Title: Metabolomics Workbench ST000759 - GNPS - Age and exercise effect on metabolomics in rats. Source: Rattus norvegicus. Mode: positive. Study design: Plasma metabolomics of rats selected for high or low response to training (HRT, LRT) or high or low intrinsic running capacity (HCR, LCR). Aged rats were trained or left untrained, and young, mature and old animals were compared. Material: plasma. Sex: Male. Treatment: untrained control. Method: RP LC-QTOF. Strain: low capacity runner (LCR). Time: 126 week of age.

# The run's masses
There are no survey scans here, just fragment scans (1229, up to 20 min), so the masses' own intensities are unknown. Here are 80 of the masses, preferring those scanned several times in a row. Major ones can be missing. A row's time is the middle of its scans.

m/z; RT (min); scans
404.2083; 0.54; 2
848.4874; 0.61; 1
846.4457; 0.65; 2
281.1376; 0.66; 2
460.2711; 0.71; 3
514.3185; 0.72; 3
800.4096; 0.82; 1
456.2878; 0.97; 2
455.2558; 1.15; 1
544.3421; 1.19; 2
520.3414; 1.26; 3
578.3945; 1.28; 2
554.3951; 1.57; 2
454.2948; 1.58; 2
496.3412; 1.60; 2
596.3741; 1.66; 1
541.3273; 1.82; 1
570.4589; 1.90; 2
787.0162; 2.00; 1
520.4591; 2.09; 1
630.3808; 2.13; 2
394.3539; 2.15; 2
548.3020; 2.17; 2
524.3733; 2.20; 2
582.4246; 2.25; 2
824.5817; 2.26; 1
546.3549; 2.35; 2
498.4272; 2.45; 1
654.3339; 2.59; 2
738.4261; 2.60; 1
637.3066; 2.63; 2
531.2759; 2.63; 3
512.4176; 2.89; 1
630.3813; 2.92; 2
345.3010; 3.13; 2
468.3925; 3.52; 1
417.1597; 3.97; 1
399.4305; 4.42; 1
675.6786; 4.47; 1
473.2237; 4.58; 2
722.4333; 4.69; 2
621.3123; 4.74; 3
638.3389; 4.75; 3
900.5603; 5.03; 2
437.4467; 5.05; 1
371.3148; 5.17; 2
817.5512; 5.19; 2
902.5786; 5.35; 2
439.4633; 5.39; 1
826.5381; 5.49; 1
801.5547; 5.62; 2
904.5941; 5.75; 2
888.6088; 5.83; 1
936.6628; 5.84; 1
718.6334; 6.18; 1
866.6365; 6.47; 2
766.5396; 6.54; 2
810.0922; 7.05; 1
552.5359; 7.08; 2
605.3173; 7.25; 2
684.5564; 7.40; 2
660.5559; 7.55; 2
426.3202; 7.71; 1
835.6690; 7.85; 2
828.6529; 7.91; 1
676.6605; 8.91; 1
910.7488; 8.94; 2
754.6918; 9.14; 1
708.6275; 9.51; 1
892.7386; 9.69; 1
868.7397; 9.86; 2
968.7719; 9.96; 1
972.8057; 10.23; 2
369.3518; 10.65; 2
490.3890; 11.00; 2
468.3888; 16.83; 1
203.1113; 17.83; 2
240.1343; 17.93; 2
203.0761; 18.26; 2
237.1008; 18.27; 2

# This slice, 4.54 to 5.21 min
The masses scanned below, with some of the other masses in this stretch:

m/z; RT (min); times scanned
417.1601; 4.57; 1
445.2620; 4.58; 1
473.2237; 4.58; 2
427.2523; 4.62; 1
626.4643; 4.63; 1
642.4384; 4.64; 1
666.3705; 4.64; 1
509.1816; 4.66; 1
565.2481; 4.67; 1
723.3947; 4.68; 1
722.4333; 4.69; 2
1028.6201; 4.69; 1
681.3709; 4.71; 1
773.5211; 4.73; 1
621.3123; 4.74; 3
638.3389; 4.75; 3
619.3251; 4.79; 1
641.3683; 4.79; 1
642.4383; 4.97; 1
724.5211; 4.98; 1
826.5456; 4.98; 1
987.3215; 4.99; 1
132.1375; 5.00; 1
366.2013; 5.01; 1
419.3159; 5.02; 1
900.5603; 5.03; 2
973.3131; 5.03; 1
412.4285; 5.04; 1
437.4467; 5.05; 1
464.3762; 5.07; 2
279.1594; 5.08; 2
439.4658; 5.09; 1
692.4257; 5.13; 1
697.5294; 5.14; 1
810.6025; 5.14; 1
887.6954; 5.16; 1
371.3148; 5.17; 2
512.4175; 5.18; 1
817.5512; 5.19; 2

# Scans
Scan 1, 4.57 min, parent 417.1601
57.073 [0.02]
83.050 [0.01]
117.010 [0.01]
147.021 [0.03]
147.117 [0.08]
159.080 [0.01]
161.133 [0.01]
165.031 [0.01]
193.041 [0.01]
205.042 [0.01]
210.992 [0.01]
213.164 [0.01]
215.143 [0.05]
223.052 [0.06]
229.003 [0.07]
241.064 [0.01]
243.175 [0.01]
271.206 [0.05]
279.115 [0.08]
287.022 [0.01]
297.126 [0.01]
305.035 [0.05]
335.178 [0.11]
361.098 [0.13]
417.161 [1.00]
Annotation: Likely CC(C)(C)c1ccc(OP2OCC3(COP(O)OC3)CO2)c(C(C)(C)C)c1 (C19H30O6P2, [M+H]+). Confidence 0.79. Likely class: Benzene and substituted derivatives.
Ranked candidates for C19H30O6P2 [M+H]+:
  0.79 CC(C)(C)c1ccc(OP2OCC3(COP(O)OC3)CO2)c(C(C)(C)C)c1
  0.21 something else
Assigned peaks:
  m/z 83.050 C5H7O+
  m/z 147.021 C5H8O3P+
  m/z 147.117 C11H15+
  m/z 159.080 C11H11O+
  m/z 161.133 C12H17+
  m/z 210.992 C5H9O5P2+
  m/z 213.164 C16H21+
  m/z 215.143 C15H19O+
  m/z 223.052 C11H12O3P+
  m/z 229.003 C5H11O6P2+
  m/z 243.175 C17H23O+
  m/z 279.115 C15H20O3P+
  m/z 287.022 C11H13O5P2+
  m/z 305.035 C11H15O6P2+
  m/z 335.178 C19H28O3P+ (H3O3P lost)
  m/z 361.098 C15H23O6P2+ (C4H8 lost)
  m/z 417.161 C19H31O6P2+ precursor

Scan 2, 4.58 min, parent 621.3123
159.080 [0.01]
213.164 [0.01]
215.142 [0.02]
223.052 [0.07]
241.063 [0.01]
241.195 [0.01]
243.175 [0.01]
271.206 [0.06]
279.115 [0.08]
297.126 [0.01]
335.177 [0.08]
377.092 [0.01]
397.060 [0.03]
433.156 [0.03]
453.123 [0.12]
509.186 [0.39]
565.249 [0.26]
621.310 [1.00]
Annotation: Ion C33H51O7P2+, likely [M+H]+ of C33H50O7P2; structure open. Confidence 0.94. Likely class: Benzene and substituted derivatives.
Assigned peaks:
  m/z 215.142 C15H19O+
  m/z 271.206 C19H27O+
  m/z 397.060 C17H19O7P2+
  m/z 433.156 C19H31O7P2+
  m/z 453.123 C21H27O7P2+
  m/z 509.186 C25H35O7P2+
  m/z 565.249 C29H43O7P2+ (C4H8 lost)
  m/z 621.310 C33H51O7P2+ precursor

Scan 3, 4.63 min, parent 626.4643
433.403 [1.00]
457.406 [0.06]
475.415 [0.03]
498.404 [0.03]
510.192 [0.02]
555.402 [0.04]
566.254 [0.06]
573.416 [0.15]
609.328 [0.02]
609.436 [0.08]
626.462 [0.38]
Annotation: Ion C35H64NO8+, likely [M+NH4]+ of C35H60O8; structure open. Confidence 0.81.
Ranked candidates for C35H60O8 [M+NH4]+:
  0.14 CCCCCCCCCCCCCCCCCCCCCCCc1cc(O)cc(OC2OC(C(=O)O)C(O)C(O)C2O)c1 (in silico)
  0.03 CCCCCCCCCCCCCCCCCCCCCc1cc(OC)c(C)c(OC2OC(C(=O)O)C(O)C(O)C2O)c1 (in silico)
  0.83 something else
Assigned peaks:
  m/z 433.403 C29H53O2+
  m/z 457.406 C31H53O2+
  m/z 573.416 C35H57O6+ (2 H2O + NH3 lost)
  m/z 609.436 C35H61O8+ (NH3 lost)
  m/z 626.462 C35H64NO8+ precursor

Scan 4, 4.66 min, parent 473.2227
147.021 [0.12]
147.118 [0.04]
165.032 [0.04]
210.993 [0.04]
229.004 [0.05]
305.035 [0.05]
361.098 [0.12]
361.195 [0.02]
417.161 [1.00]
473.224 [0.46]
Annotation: Precursor loses C4H8 to 417.161. Tentative formulas, best first: C23H39O6P2+ 0.25.

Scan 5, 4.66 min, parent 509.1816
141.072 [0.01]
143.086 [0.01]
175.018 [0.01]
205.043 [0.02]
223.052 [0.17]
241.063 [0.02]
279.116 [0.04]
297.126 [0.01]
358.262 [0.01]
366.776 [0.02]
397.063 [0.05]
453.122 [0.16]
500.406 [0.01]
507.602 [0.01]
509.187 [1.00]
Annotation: Reads as metal adduct ion. Confidence 0.66.

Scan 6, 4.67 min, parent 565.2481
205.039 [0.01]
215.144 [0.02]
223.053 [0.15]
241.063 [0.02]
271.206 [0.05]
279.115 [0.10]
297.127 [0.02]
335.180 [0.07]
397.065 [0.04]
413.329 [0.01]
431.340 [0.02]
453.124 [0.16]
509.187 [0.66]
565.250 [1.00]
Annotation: Tentative composition C29H43O7P2+. Confidence 0.58.
Assigned peaks:
  m/z 223.053 C11H12O3P+
  m/z 271.206 C19H27O+
  m/z 279.115 C15H20O3P+
  m/z 453.124 C21H27O7P2+
  m/z 509.187 C25H35O7P2+ (C4H8 lost)
  m/z 565.250 C29H43O7P2+ precursor

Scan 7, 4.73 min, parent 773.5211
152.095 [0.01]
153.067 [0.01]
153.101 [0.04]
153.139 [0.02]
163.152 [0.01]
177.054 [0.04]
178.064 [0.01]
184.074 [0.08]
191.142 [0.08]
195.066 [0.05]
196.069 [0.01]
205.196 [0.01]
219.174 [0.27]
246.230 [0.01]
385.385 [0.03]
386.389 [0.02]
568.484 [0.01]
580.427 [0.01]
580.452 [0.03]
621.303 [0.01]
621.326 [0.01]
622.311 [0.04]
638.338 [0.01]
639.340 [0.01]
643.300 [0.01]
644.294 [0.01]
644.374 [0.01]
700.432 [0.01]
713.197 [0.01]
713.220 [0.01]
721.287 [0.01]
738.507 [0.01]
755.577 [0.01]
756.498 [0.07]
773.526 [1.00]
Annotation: Precursor loses NH3 to 756.498. Fragments with one fitting formula: 153.139 C9H17N2+.

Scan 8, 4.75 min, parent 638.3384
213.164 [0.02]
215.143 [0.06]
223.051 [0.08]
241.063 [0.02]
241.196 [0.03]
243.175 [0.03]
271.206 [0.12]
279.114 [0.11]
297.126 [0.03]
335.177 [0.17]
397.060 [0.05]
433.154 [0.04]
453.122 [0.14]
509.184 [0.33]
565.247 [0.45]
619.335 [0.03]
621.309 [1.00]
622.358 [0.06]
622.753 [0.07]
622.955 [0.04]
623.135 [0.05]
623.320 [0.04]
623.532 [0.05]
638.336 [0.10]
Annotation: Appears at about the same time as scan 2, and together they fit one molecule, C33H50O7P2, as [M+H]+ there and [M+NH4]+ here. So this ion is probably C33H54NO7P2+.
Ranked candidates for C33H50O7P2 [M+NH4]+:
  0.39 CC(C)(C)c1ccc(OP2OCC3(CO2)COP(=O)(Oc2ccc(C(C)(C)C)cc2C(C)(C)C)OC3)c(C(C)(C)C)c1
  0.61 something else
Assigned peaks:
  m/z 215.143 C15H19O+
  m/z 271.206 C19H27O+
  m/z 397.060 C17H19O7P2+
  m/z 453.122 C21H27O7P2+
  m/z 509.184 C25H35O7P2+
  m/z 565.247 C29H43O7P2+ (C4H11N lost)
  m/z 621.309 C33H51O7P2+ (NH3 lost)
  m/z 638.336 C33H54NO7P2+ precursor

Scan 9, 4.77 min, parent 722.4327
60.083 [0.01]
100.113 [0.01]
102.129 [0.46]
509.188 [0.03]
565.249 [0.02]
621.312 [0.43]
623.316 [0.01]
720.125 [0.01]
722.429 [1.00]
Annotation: Fragments with one fitting formula: 102.129 C6H16N+. Tentative formulas, best first: C35H64NO14+ 0.16.

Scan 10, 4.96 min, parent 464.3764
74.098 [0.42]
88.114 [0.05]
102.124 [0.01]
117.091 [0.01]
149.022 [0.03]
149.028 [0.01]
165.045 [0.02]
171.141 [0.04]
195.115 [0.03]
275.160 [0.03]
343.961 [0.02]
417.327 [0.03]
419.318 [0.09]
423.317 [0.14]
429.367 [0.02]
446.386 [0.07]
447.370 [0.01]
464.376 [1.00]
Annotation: Tentative composition C28H50NO4+. A better scan would help confirm this.

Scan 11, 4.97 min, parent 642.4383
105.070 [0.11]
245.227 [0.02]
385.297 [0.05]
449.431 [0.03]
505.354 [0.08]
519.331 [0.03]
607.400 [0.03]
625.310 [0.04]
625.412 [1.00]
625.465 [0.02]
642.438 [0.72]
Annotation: Tentative composition C38H60NO7+. Confidence 0.51.
Ranked candidates for C38H56O7 [M+NH4]+:
  0.10 CCCCCCCCCCCCCCCC(=O)OCC(O)C1OC(c2ccc(C)cc2)OC2COC(c3ccc(C)cc3)OC21 (in silico)
  0.90 something else
Assigned peaks:
  m/z 105.070 C8H9+
  m/z 385.297 C22H41O5+
  m/z 505.354 C30H49O6+
  m/z 625.412 C38H57O7+ (NH3 lost)
  m/z 642.438 C38H60NO7+ precursor

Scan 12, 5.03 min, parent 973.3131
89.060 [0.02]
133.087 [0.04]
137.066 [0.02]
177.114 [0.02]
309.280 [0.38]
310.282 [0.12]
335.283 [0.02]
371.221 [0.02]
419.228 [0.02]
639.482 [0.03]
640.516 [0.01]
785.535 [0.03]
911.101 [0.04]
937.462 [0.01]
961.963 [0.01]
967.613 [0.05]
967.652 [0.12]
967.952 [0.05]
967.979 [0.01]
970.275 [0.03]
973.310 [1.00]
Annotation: Fragments with one fitting formula: 133.087 C6H13O3+, 89.060 C4H9O2+.

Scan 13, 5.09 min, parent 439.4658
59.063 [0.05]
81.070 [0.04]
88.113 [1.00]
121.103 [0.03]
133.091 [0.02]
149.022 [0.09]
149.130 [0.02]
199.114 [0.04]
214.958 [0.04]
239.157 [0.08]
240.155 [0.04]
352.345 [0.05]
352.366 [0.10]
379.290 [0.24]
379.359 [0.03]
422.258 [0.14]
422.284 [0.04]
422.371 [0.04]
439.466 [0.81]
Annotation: Composition C28H59N2O+; not identified further. Confidence 0.93.
Assigned peaks:
  m/z 81.070 C6H9+
  m/z 88.113 C5H14N+
  m/z 439.466 C28H59N2O+ precursor

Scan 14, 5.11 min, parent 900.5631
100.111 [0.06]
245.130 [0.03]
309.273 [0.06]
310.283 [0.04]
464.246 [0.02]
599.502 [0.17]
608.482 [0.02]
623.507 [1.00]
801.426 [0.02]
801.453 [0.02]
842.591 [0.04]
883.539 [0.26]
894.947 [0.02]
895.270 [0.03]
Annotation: PI 38:6, C47H79O13P, [M+NH4]+; phosphatidylinositol by its class-specific fragments. Only the total of carbons and double bonds is known.
Assigned peaks:
  m/z 599.502 C39H67O4+
  m/z 883.539 C47H80O13P+ (NH3 lost)

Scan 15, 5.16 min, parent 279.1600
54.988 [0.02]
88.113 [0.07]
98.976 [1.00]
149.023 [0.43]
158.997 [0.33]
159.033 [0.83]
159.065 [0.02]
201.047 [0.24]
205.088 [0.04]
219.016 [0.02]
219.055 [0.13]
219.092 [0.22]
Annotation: Likely calcium adduct ion: CaC10H27N2O4+. Confidence 0.73.

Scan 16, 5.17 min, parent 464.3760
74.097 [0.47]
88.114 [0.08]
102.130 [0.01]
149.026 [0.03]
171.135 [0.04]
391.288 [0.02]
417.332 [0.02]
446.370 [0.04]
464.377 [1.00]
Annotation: Tentative composition C28H50NO4+. A better scan would help confirm this. Confidence 0.71.
Assigned peaks:
  m/z 74.097 C4H12N+
  m/z 464.377 C28H50NO4+ precursor

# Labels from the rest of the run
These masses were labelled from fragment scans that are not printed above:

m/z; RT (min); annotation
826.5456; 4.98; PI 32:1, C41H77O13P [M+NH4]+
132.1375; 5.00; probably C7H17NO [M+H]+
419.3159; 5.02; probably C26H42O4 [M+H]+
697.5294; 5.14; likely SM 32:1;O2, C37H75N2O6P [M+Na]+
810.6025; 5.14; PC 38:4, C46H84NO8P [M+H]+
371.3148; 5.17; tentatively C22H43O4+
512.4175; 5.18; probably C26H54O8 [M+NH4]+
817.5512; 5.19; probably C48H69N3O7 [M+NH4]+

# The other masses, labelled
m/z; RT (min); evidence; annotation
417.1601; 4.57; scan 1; likely CC(C)(C)c1ccc(OP2OCC3(COP(O)OC3)CO2)c(C(C)(C)C)c1, C19H30O6P2 [M+H]+, usually a lab contaminant
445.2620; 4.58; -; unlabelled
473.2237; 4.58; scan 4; unlabelled
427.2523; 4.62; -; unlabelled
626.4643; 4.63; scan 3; probably C35H60O8 [M+NH4]+
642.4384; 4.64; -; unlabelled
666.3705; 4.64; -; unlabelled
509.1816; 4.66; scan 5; probably a metal adduct ion
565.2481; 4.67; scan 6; tentatively C29H43O7P2+
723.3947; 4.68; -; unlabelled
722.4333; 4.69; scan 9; unlabelled
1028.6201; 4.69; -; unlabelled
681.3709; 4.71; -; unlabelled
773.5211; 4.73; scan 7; unlabelled
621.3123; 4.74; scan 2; probably C33H50O7P2 [M+H]+
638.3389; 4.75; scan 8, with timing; probably [M+NH4]+ of the molecule that gives 621.3123 (C33H50O7P2)
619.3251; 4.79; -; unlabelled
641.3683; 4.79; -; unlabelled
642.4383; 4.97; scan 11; tentatively C38H60NO7+
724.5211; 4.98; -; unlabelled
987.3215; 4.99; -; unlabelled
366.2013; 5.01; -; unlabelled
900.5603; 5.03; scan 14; PI 38:6, C47H79O13P [M+NH4]+
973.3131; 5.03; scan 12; unlabelled
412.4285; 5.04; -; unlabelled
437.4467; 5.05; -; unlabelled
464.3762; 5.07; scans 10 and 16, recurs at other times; tentatively C28H50NO4+ (perhaps background, or a peak's tail)
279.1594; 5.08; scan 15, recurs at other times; probably a calcium adduct ion (perhaps background, or a peak's tail)
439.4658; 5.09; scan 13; C28H59N2O+
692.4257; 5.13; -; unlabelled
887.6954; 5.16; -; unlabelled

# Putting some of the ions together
- At 4.74 min, 2 masses probably come from one molecule, C33H50O7P2: 621.3123 [M+H]+ and 638.3389 [M+NH4]+.